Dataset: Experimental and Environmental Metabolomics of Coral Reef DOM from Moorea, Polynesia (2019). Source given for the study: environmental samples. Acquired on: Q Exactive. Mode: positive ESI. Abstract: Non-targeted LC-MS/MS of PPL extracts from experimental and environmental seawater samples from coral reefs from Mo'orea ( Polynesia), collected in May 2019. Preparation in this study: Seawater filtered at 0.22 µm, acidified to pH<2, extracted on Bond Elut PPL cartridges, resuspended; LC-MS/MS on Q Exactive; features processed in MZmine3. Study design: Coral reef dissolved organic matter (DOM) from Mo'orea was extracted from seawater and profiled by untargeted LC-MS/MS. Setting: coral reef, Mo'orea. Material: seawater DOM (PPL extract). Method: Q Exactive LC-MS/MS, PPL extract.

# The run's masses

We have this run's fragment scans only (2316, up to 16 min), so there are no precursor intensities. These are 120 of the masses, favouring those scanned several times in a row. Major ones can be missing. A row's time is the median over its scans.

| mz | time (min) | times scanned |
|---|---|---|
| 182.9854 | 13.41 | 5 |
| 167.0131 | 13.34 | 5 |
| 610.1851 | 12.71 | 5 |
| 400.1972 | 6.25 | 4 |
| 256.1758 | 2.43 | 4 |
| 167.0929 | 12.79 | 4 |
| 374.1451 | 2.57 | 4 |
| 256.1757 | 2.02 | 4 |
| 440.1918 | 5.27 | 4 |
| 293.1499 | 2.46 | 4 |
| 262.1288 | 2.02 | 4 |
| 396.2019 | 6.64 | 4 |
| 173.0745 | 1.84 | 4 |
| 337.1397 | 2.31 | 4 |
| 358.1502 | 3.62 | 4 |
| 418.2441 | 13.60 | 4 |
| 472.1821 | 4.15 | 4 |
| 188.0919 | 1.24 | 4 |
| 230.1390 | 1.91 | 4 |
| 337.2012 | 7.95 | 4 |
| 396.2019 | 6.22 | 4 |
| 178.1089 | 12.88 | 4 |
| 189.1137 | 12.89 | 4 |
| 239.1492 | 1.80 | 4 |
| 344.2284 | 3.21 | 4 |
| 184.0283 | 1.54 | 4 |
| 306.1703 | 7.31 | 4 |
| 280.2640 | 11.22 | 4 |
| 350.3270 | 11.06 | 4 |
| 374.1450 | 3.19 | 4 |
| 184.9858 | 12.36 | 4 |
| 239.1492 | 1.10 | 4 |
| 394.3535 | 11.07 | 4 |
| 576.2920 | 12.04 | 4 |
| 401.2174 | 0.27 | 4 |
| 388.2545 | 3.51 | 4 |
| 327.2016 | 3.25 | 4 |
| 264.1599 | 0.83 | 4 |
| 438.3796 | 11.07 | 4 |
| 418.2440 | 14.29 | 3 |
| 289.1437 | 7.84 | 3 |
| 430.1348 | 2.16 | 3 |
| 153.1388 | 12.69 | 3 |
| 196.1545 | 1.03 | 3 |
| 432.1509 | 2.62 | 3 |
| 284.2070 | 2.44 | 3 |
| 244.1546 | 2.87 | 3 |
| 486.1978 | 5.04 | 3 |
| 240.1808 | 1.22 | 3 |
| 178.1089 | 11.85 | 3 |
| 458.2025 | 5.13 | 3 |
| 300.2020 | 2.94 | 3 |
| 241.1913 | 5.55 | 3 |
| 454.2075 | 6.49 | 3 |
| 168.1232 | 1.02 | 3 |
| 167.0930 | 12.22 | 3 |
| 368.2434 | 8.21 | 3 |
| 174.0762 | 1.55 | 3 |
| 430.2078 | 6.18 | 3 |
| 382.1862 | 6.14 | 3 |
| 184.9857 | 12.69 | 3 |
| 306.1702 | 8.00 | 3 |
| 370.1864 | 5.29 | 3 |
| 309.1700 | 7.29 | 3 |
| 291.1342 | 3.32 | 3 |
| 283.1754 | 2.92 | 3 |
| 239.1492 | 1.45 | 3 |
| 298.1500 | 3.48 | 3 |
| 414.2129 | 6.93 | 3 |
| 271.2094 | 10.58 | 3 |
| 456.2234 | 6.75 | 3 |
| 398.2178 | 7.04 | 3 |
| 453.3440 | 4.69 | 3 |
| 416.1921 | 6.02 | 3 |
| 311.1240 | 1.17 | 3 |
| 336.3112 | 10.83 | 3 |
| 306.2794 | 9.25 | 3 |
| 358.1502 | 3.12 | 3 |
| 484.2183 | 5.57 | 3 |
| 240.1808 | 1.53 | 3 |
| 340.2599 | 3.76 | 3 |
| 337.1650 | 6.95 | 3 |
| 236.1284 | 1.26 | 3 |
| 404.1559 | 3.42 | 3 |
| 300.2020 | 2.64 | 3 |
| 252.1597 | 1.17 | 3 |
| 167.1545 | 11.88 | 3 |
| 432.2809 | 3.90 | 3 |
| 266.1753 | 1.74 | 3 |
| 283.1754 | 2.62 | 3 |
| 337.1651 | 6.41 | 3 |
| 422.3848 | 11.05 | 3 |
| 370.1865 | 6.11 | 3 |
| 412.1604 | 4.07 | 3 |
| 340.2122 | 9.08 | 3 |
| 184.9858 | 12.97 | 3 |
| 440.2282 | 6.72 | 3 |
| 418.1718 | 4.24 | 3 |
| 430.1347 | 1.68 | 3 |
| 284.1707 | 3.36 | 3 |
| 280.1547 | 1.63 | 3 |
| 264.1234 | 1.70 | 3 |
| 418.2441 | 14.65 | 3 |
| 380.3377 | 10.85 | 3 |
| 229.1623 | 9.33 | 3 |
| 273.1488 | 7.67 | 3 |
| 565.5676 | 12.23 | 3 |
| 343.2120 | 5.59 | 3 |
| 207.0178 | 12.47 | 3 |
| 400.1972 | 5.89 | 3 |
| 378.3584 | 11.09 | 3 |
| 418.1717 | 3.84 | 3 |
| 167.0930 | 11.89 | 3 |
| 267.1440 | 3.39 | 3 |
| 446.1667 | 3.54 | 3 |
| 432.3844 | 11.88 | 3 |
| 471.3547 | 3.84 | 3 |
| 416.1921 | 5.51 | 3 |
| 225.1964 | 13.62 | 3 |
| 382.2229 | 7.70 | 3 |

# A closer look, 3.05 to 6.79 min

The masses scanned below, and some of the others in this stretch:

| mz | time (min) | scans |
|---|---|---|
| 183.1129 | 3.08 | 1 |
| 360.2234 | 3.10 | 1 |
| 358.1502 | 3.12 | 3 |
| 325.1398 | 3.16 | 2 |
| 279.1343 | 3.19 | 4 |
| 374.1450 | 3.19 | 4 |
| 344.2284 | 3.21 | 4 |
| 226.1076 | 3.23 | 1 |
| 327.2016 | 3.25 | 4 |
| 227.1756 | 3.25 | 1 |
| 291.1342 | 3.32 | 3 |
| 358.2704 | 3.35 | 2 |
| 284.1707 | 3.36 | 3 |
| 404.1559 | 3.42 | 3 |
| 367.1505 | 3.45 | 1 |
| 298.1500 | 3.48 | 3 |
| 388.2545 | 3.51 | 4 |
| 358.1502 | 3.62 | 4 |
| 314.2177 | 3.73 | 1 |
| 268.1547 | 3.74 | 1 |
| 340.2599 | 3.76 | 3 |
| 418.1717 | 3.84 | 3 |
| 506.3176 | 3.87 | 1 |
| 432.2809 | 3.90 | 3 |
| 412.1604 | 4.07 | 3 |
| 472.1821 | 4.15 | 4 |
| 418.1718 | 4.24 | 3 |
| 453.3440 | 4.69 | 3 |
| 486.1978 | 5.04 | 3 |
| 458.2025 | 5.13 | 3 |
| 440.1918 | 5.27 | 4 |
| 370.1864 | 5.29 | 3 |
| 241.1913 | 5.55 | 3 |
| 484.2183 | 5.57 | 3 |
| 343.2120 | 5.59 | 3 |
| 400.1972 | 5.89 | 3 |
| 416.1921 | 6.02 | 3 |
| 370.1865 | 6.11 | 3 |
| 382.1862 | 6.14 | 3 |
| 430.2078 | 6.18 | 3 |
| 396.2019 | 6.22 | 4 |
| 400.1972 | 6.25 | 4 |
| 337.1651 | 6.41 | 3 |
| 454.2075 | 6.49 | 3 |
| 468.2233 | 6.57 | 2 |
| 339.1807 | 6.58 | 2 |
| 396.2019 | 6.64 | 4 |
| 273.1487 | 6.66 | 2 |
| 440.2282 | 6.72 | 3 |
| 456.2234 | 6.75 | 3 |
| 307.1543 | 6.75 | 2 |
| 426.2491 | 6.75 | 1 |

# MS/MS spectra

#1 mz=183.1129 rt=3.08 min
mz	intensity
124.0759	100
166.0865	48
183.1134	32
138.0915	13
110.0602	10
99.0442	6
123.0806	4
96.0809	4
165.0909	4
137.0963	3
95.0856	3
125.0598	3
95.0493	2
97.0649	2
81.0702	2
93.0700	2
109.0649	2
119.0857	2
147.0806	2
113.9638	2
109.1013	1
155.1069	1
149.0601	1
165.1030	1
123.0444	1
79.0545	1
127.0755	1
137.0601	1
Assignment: C9H15N2O2+; most likely C9H14N2O2 as [M+H]+. No structure assigned.
Peak assignments: 96.0809 = C6H10N+ loss of C3H5NO2; 99.0442 = C5H7O2+ loss of C4H8N2; 110.0602 = C6H8NO+ loss of C3H7NO; 123.0806 = C8H11O+ loss of CH4N2O; 124.0759 = C7H10NO+ loss of C2H5NO; 138.0915 = C8H12NO+ loss of CH3NO; 166.0865 = C9H12NO2+ loss of NH3; 183.1134 = C9H15N2O2+ precursor

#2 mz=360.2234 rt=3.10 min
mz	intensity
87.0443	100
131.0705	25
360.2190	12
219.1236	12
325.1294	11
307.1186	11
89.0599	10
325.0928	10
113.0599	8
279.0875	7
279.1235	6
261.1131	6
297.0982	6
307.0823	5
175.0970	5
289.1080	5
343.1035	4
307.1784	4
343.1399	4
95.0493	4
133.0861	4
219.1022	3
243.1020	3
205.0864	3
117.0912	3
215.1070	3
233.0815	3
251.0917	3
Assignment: The ion is C14H34NO9+. This ion alone may not settle the call.
Peak assignments: 87.0443 = C4H7O2+; 89.0599 = C4H9O2+; 95.0493 = C6H7O+; 113.0599 = C6H9O2+; 131.0705 = C6H11O3+; 175.0970 = C8H15O4+

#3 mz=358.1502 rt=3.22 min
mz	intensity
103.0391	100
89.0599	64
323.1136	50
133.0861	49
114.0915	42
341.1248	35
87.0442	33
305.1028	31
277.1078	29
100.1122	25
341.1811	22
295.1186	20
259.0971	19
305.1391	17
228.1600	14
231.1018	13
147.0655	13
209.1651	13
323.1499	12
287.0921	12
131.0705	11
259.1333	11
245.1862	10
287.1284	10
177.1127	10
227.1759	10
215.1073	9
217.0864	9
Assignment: The ion is C16H24NO8+.
Peak assignments: 87.0442 = C4H7O2+; 89.0599 = C4H9O2+; 103.0391 = C4H7O3+; 131.0705 = C6H11O3+; 133.0861 = C6H13O3+; 147.0655 = C6H11O4+; 177.1127 = C8H17O4+ loss of C8H7NO4; 215.1073 = C14H15O2+; 217.0864 = C13H13O3+; 228.1600 = C12H22NO3+ loss of C4H2O5; 231.1018 = C14H15O3+; 259.0971 = C15H15O4+; 277.1078 = C15H17O5+; 287.0921 = C16H15O5+; 295.1186 = C15H19O6+ loss of CH5NO2; 305.1028 = C16H17O6+ loss of 2 H2O + NH3; 323.1136 = C16H19O7+ loss of H2O + NH3

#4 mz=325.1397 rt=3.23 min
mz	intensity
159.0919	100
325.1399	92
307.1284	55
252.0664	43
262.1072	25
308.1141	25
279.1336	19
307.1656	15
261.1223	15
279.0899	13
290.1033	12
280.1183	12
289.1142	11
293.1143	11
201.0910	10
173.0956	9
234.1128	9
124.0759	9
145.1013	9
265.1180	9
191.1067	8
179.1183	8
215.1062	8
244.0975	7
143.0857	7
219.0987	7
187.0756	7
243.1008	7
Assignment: The ion is C15H21N2O6+.
Peak assignments: 124.0759 = C7H10NO+; 143.0857 = C11H11+ loss of C4H10N2O6; 145.1013 = C11H13+ loss of C4H8N2O6; 159.0919 = C10H11N2+ loss of C5H10O6; 173.0956 = C12H13O+ loss of C3H8N2O5; 179.1183 = C10H15N2O+ loss of C5H6O5; 187.0756 = C12H11O2+ loss of C3H10N2O4; 191.1067 = C12H15O2+ loss of C3H6N2O4; 201.0910 = C13H13O2+ loss of C2H8N2O4; 215.1062 = C14H15O2+ loss of CH6N2O4; 219.0987 = C8H15N2O5+ loss of C7H6O; 234.1128 = C13H16NO3+ loss of C2H5NO3; 244.0975 = C14H14NO3+; 262.1072 = C14H16NO4+ loss of CH5NO2; 265.1180 = C13H17N2O4+ loss of C2H4O2; 279.1336 = C14H19N2O4+ loss of CH2O2; 280.1183 = C14H18NO5+ loss of CH3NO; 290.1033 = C15H16NO5+ loss of H2O + NH3; 293.1143 = C14H17N2O5+ loss of CH4O; 307.1284 = C15H19N2O5+ loss of H2O; 308.1141 = C15H18NO6+ loss of NH3; 325.1399 = C15H21N2O6+ precursor

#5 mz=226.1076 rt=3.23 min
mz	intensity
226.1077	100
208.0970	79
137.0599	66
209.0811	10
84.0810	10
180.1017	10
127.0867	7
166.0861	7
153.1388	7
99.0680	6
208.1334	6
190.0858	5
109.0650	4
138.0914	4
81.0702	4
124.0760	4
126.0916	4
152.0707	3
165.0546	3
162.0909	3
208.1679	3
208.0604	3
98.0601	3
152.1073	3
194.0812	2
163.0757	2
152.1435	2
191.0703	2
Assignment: C11H16NO4+; most likely C11H15NO4 as [M+H]+. No structure assigned.
Peak assignments: 81.0702 = C6H9+ loss of C5H7NO4; 84.0810 = C5H10N+ loss of C6H6O4; 109.0650 = C7H9O+ loss of C4H7NO3; 124.0760 = C7H10NO+ loss of C4H6O3; 126.0916 = C7H12NO+ loss of C4H4O3; 137.0599 = C8H9O2+ loss of C3H7NO2; 138.0914 = C8H12NO+ loss of C3H4O3; 152.0707 = C8H10NO2+ loss of C3H6O2; 165.0546 = C9H9O3+ loss of C2H7NO; 166.0861 = C9H12NO2+ loss of C2H4O2; 180.1017 = C10H14NO2+ loss of CH2O2; 190.0858 = C11H12NO2+ loss of 2 H2O; 208.0970 = C11H14NO3+ loss of H2O; 209.0811 = C11H13O4+ loss of NH3; 226.1077 = C11H16NO4+ precursor

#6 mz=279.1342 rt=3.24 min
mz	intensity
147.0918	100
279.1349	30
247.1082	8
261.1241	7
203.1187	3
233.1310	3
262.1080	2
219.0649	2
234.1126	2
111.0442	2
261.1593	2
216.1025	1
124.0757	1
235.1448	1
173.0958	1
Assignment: The ion is C14H19N2O4+.
Peak assignments: 147.0918 = C9H11N2+ loss of C5H8O4; 247.1082 = C13H15N2O3+ loss of CH4O; 261.1241 = C14H17N2O3+ loss of H2O; 279.1349 = C14H19N2O4+ precursor

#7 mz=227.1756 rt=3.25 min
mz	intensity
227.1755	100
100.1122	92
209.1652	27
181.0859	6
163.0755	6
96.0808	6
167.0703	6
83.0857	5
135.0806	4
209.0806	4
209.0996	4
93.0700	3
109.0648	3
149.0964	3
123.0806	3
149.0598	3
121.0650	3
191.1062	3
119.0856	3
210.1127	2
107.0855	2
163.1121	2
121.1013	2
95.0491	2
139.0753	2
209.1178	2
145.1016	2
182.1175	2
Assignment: Ion formula probably C12H23N2O2+.
Peak assignments: 83.0857 = C6H11+ loss of C6H12N2O2; 96.0808 = C6H10N+ loss of C6H13NO2; 100.1122 = C6H14N+ loss of C6H9NO2; 135.0806 = C9H11O+; 209.1652 = C12H21N2O+ loss of H2O; 227.1755 = C12H23N2O2+ precursor

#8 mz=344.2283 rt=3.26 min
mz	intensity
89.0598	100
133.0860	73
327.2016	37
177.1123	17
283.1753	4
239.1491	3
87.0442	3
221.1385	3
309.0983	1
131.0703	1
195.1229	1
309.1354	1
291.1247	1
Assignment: [M+NH4]+ of C14H30O8: heptaethylene glycol, OCCOCCOCCOCCOCCOCCOCCO. Likely class: Organooxygen compounds.
Chance of each structure for C14H30O8 [M+NH4]+: heptaethylene glycol, OCCOCCOCCOCCOCCOCCOCCO (0.96); not listed (0.04)
Peak assignments: 89.0598 = C4H9O2+; 133.0860 = C6H13O3+; 177.1123 = C8H17O4+; 327.2016 = C14H31O8+ loss of NH3

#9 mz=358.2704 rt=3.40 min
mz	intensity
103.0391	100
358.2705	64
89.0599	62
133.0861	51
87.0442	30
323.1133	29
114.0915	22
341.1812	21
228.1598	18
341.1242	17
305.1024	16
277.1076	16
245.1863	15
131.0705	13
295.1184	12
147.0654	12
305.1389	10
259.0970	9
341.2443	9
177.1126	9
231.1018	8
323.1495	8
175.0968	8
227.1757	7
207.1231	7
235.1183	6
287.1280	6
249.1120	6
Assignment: C18H36N3O4+; most likely C18H35N3O4 as [M+H]+. No structure assigned.
Chance of each structure for C18H35N3O4 [M+H]+: 6-[6-(6-aminohexanoylamino)hexanoylamino]hexanoic acid, NCCCCCC(=O)NCCCCCC(=O)NCCCCCC(=O)O (0.49); not listed (0.51)
Peak assignments: 87.0442 = C4H7O2+; 103.0391 = C4H7O3+; 114.0915 = C6H12NO+; 131.0705 = C6H11O3+; 147.0654 = C6H11O4+; 175.0968 = C8H15O4+ loss of C10H21N3; 227.1757 = C12H23N2O2+ loss of C6H13NO2; 228.1598 = C12H22NO3+ loss of C6H14N2O; 245.1863 = C12H25N2O3+ loss of C6H11NO; 341.2443 = C18H33N2O4+ loss of NH3; 358.2705 = C18H36N3O4+ precursor

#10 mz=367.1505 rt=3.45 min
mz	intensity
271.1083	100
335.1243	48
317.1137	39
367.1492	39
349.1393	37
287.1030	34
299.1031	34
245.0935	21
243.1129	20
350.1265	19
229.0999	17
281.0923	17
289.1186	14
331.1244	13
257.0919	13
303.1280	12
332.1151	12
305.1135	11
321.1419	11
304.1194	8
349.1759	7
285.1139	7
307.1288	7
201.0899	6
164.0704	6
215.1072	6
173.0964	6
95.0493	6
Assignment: C17H23N2O7+; most likely C17H22N2O7 as [M+H]+. No structure assigned.
Peak assignments: 95.0493 = C6H7O+; 164.0704 = C9H10NO2+; 173.0964 = C12H13O+ loss of C5H10N2O6; 215.1072 = C14H15O2+ loss of C3H8N2O5; 243.1129 = C14H15N2O2+ loss of C3H8O5; 257.0919 = C14H13N2O3+; 271.1083 = C15H15N2O3+; 281.0923 = C16H13N2O3+; 287.1030 = C15H15N2O4+; 289.1186 = C15H17N2O4+ loss of C2H6O3; 299.1031 = C16H15N2O4+; 304.1194 = C16H18NO5+ loss of CH5NO2; 305.1135 = C15H17N2O5+ loss of C2H6O2; 307.1288 = C15H19N2O5+ loss of C2H4O2; 317.1137 = C16H17N2O5+; 335.1243 = C16H19N2O6+ loss of CH4O; 349.1393 = C17H21N2O6+ loss of H2O; 367.1492 = C17H23N2O7+ precursor

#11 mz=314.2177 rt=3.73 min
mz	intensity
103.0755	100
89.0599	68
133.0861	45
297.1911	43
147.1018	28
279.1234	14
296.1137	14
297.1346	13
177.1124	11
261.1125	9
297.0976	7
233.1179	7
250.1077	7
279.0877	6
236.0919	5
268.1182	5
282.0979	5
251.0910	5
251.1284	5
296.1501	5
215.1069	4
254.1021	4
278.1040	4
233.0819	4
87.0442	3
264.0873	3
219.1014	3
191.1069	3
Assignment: C13H32NO7+; most likely C13H28O7 as [M+NH4]+. No structure assigned.
Chance of each structure for C13H28O7 [M+NH4]+: hexaethylene glycol monomethyl ether, COCCOCCOCCOCCOCCOCCO (0.46); not listed (0.54)
Peak assignments: 89.0599 = C4H9O2+; 103.0755 = C5H11O2+; 133.0861 = C6H13O3+; 147.1018 = C7H15O3+; 297.1911 = C13H29O7+ loss of NH3

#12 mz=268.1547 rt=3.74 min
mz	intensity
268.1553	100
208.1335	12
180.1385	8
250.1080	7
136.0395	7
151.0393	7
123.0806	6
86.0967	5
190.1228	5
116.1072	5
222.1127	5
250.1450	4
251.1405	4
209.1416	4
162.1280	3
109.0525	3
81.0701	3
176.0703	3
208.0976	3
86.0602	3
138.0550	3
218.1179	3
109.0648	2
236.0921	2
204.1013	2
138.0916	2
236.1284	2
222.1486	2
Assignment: The ion is C14H22NO4+.
Peak assignments: 81.0701 = C6H9+ loss of C8H13NO4; 86.0602 = C4H8NO+ loss of C10H14O3; 86.0967 = C5H12N+ loss of C9H10O4; 109.0525 = C6H7NO+•; 109.0648 = C7H9O+ loss of C7H13NO3; 116.1072 = C6H14NO+ loss of C8H8O3; 123.0806 = C8H11O+ loss of C6H11NO3; 136.0395 = C7H6NO2+ loss of C7H16O2; 138.0550 = C7H8NO2+ loss of C7H14O2; 138.0916 = C8H12NO+ loss of C6H10O3; 151.0393 = C8H7O3+ loss of C6H15NO; 162.1280 = C11H16N+ loss of C3H6O4; 180.1385 = C11H18NO+ loss of C3H4O3; 190.1228 = C12H16NO+ loss of C2H6O3; 204.1013 = C12H14NO2+; 208.0976 = C11H14NO3+ loss of C3H8O; 208.1335 = C12H18NO2+ loss of C2H4O2; 209.1416 = C12H19NO2+•; 218.1179 = C13H16NO2+; 222.1127 = C12H16NO3+ loss of C2H6O; 222.1486 = C13H20NO2+ loss of CH2O2; 236.1284 = C13H18NO3+ loss of CH4O; 250.1450 = C14H20NO3+ loss of H2O; 268.1553 = C14H22NO4+ precursor

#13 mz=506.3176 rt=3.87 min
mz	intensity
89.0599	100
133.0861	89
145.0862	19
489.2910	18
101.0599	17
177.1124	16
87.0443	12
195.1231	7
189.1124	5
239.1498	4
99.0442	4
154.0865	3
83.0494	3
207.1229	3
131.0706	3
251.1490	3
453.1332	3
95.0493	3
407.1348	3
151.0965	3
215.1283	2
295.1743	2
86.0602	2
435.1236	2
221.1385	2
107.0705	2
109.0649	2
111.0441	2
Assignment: C21H48NO12+; most likely C21H44O12 as [M+NH4]+. No structure assigned.
Chance of each structure for C21H44O12 [M+NH4]+: OCCOCCOCCOCCOCCOCC(O)COCCOCCOCCOCCO (in silico) (0.06); OCCOCCOCCOCCOCCOCCOCC(O)COCCOCCOCCO (in silico) (0.06); not listed (0.88)
Peak assignments: 87.0443 = C4H7O2+; 89.0599 = C4H9O2+; 99.0442 = C5H7O2+; 101.0599 = C5H9O2+; 133.0861 = C6H13O3+; 145.0862 = C7H13O3+; 177.1124 = C8H17O4+; 189.1124 = C9H17O4+; 195.1231 = C8H19O5+; 239.1498 = C10H23O6+; 489.2910 = C21H45O12+ loss of NH3

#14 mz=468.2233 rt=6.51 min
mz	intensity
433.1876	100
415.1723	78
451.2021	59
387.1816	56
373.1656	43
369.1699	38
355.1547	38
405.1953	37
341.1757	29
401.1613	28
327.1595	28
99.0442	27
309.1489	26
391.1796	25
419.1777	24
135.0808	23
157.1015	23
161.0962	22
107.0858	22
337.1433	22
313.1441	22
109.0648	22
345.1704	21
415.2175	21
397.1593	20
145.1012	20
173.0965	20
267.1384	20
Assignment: C23H34NO9+; most likely C23H30O9 as [M+NH4]+. No structure assigned.
Peak assignments: 99.0442 = C5H7O2+; 107.0858 = C8H11+; 109.0648 = C7H9O+; 135.0808 = C9H11O+; 145.1012 = C11H13+; 157.1015 = C12H13+; 161.0962 = C11H13O+; 173.0965 = C12H13O+; 309.1489 = C20H21O3+; 327.1595 = C20H23O4+; 337.1433 = C21H21O4+; 341.1757 = C21H25O4+; 345.1704 = C20H25O5+ loss of C3H9NO4; 355.1547 = C21H23O5+; 369.1699 = C22H25O5+; 373.1656 = C21H25O6+; 387.1816 = C22H27O6+; 401.1613 = C22H25O7+; 433.1876 = C23H29O8+ loss of H2O + NH3

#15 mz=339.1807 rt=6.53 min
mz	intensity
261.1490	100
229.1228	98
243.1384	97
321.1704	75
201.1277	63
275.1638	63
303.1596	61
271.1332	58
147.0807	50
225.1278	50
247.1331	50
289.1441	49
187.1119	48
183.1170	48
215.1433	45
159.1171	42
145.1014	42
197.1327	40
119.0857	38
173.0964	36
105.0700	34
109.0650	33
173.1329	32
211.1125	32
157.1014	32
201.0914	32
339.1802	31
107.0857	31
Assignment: The ion is C18H27O6+.
Peak assignments: 105.0700 = C8H9+; 107.0857 = C8H11+; 109.0650 = C7H9O+; 119.0857 = C9H11+; 145.1014 = C11H13+ loss of C7H14O6; 147.0807 = C10H11O+ loss of C8H16O5; 157.1014 = C12H13+ loss of C6H14O6; 159.1171 = C12H15+ loss of C6H12O6; 173.0964 = C12H13O+ loss of C6H14O5; 173.1329 = C13H17+ loss of C5H10O6; 183.1170 = C14H15+; 187.1119 = C13H15O+ loss of C5H12O5; 197.1327 = C15H17+; 201.1277 = C14H17O+ loss of C4H10O5; 211.1125 = C15H15O+; 215.1433 = C15H19O+ loss of C3H8O5; 225.1278 = C16H17O+; 229.1228 = C15H17O2+; 243.1384 = C16H19O2+; 247.1331 = C15H19O3+ loss of C3H8O3; 261.1490 = C16H21O3+ loss of C2H6O3; 271.1332 = C17H19O3+; 275.1638 = C17H23O3+ loss of CH2O2 + H2O; 289.1441 = C17H21O4+; 303.1596 = C18H23O4+ loss of 2 H2O; 321.1704 = C18H25O5+ loss of H2O; 339.1802 = C18H27O6+ precursor

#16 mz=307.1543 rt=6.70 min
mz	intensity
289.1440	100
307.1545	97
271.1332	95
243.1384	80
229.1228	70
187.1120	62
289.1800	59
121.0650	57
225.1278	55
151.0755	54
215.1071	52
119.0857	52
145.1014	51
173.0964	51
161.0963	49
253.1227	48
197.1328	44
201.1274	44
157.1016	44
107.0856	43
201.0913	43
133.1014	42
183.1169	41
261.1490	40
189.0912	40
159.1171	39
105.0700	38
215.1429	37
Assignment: The ion is C17H23O5+.
Peak assignments: 105.0700 = C8H9+; 107.0856 = C8H11+; 119.0857 = C9H11+ loss of C8H12O5; 121.0650 = C8H9O+ loss of C9H14O4; 133.1014 = C10H13+ loss of C7H10O5; 145.1014 = C11H13+ loss of C6H10O5; 151.0755 = C9H11O2+ loss of C8H12O3; 157.1016 = C12H13+ loss of C5H10O5; 159.1171 = C12H15+ loss of C5H8O5; 161.0963 = C11H13O+ loss of C6H10O4; 173.0964 = C12H13O+ loss of C5H10O4; 183.1169 = C14H15+ loss of C3H8O5; 187.1120 = C13H15O+ loss of C4H8O4; 189.0912 = C12H13O2+ loss of C5H10O3; 197.1328 = C15H17+ loss of C2H6O5; 201.0913 = C13H13O2+ loss of C4H10O3; 201.1274 = C14H17O+ loss of C3H6O4; 215.1071 = C14H15O2+ loss of C3H8O3; 215.1429 = C15H19O+ loss of C2H4O4; 225.1278 = C16H17O+; 229.1228 = C15H17O2+ loss of C2H6O3; 243.1384 = C16H19O2+ loss of CH2O2 + H2O; 253.1227 = C17H17O2+ loss of 3 H2O; 261.1490 = C16H21O3+ loss of CH2O2; 271.1332 = C17H19O3+ loss of 2 H2O; 289.1440 = C17H21O4+ loss of H2O; 307.1545 = C17H23O5+ precursor

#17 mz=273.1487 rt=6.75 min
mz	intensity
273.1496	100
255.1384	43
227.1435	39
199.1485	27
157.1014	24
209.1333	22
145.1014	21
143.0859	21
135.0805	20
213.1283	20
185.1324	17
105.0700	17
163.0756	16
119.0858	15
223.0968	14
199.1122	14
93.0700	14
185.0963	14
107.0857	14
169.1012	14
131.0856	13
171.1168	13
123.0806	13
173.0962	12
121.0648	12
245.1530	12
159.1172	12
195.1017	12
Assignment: The ion is C17H21O3+.
Peak assignments: 93.0700 = C7H9+ loss of C10H12O3; 105.0700 = C8H9+ loss of C9H12O3; 107.0857 = C8H11+ loss of C9H10O3; 119.0858 = C9H11+ loss of C8H10O3; 121.0648 = C8H9O+ loss of C9H12O2; 123.0806 = C8H11O+ loss of C9H10O2; 131.0856 = C10H11+ loss of C7H10O3; 135.0805 = C9H11O+ loss of C8H10O2; 143.0859 = C11H11+ loss of C6H10O3; 145.1014 = C11H13+ loss of C6H8O3; 157.1014 = C12H13+ loss of C5H8O3; 159.1172 = C12H15+ loss of C5H6O3; 163.0756 = C10H11O2+ loss of C7H10O; 169.1012 = C13H13+ loss of C4H8O3; 171.1168 = C13H15+ loss of C4H6O3; 173.0962 = C12H13O+ loss of C5H8O2; 185.0963 = C13H13O+ loss of C4H8O2; 185.1324 = C14H17+ loss of C3H4O3; 195.1017 = C11H15O3+ loss of C6H6; 199.1122 = C14H15O+ loss of C3H6O2; 199.1485 = C15H19+ loss of C2H2O3; 209.1333 = C16H17+ loss of CH2O2 + H2O; 213.1283 = C15H17O+ loss of C2H4O2; 227.1435 = C16H19O+ loss of CH2O2; 255.1384 = C17H19O2+ loss of H2O; 273.1496 = C17H21O3+ precursor

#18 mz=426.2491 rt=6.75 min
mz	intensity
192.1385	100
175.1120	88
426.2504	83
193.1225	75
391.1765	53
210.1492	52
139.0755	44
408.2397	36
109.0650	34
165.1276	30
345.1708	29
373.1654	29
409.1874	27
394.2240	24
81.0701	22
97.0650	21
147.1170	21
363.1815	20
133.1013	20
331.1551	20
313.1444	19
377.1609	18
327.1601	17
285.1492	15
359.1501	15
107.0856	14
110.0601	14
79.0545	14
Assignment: The ion is C22H36NO7+.
Peak assignments: 79.0545 = C6H7+; 81.0701 = C6H9+; 97.0650 = C6H9O+; 107.0856 = C8H11+; 109.0650 = C7H9O+; 110.0601 = C6H8NO+; 133.1013 = C10H13+; 139.0755 = C8H11O2+; 147.1170 = C11H15+; 165.1276 = C11H17O+; 175.1120 = C12H15O+; 192.1385 = C12H18NO+; 193.1225 = C12H17O2+; 210.1492 = C12H20NO2+; 313.1444 = C19H21O4+; 327.1601 = C20H23O4+; 331.1551 = C19H23O5+; 345.1708 = C20H25O5+; 363.1815 = C20H27O6+; 394.2240 = C21H32NO6+ loss of CH4O; 408.2397 = C22H34NO6+ loss of H2O; 426.2504 = C22H36NO7+ precursor

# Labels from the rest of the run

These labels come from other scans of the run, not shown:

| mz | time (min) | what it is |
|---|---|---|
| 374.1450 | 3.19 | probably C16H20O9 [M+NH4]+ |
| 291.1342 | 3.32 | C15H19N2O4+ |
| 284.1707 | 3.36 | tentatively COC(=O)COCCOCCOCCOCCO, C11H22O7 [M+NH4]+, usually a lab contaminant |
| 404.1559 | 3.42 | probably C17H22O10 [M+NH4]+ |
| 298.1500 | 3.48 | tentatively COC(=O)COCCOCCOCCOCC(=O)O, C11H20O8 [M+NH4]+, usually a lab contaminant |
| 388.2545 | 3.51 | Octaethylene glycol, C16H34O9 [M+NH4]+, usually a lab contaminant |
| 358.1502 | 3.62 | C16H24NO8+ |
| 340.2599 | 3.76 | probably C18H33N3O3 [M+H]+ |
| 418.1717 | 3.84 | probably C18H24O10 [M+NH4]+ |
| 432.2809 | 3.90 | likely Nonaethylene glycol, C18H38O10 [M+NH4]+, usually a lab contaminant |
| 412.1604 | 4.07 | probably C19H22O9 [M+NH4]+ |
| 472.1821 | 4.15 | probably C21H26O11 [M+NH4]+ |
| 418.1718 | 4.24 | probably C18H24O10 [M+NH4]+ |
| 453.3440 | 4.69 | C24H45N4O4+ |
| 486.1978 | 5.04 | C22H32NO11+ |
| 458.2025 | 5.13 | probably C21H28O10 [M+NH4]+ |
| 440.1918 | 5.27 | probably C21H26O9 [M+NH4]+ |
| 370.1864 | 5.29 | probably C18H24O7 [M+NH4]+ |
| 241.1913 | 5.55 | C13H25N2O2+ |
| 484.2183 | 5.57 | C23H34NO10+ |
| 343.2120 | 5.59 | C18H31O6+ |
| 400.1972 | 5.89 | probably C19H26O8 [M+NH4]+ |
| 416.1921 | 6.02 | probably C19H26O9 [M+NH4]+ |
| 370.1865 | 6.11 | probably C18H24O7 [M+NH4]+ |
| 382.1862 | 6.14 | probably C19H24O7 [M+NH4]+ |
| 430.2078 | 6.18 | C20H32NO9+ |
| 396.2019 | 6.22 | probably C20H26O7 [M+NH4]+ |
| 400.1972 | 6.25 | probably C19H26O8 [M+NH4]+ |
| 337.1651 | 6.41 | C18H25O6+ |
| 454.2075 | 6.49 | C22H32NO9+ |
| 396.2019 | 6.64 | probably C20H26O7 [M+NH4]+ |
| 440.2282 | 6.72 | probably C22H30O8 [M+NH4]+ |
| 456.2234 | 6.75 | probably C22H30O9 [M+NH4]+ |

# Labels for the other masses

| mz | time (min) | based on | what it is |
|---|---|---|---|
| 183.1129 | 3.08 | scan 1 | probably C9H14N2O2 [M+H]+ |
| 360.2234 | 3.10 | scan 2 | probably C14H34NO9+ |
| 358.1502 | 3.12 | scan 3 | C16H24NO8+ |
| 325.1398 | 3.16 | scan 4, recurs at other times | C15H21N2O6+ (perhaps background, or a peak's tail) |
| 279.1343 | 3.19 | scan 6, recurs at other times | C14H19N2O4+ (perhaps background, or a peak's tail) |
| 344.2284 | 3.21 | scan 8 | heptaethylene glycol, C14H30O8 [M+NH4]+, usually a lab contaminant |
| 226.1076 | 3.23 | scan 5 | probably C11H15NO4 [M+H]+ |
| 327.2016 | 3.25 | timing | probably [M+H]+ of the molecule that gives 344.2284 (heptaethylene glycol), usually a lab contaminant |
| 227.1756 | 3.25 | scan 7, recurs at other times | tentatively C12H23N2O2+ (perhaps background, or a peak's tail) |
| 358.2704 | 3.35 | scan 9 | probably C18H35N3O4 [M+H]+ |
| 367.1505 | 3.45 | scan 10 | probably C17H22N2O7 [M+H]+ |
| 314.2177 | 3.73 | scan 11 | probably C13H28O7 [M+NH4]+ |
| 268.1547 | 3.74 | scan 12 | C14H22NO4+ |
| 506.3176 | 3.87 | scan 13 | probably C21H44O12 [M+NH4]+ |
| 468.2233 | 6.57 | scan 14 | probably C23H30O9 [M+NH4]+ |
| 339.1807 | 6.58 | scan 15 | C18H27O6+ |
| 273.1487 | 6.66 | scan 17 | C17H21O3+ |
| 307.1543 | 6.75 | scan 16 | C17H23O5+ |
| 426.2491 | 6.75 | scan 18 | C22H36NO7+ |

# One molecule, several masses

- At 3.21 min, 2 masses probably come from one molecule, heptaethylene glycol (C14H30O8), usually a lab contaminant: 344.2284 [M+NH4]+ and 327.2016 [M+H]+.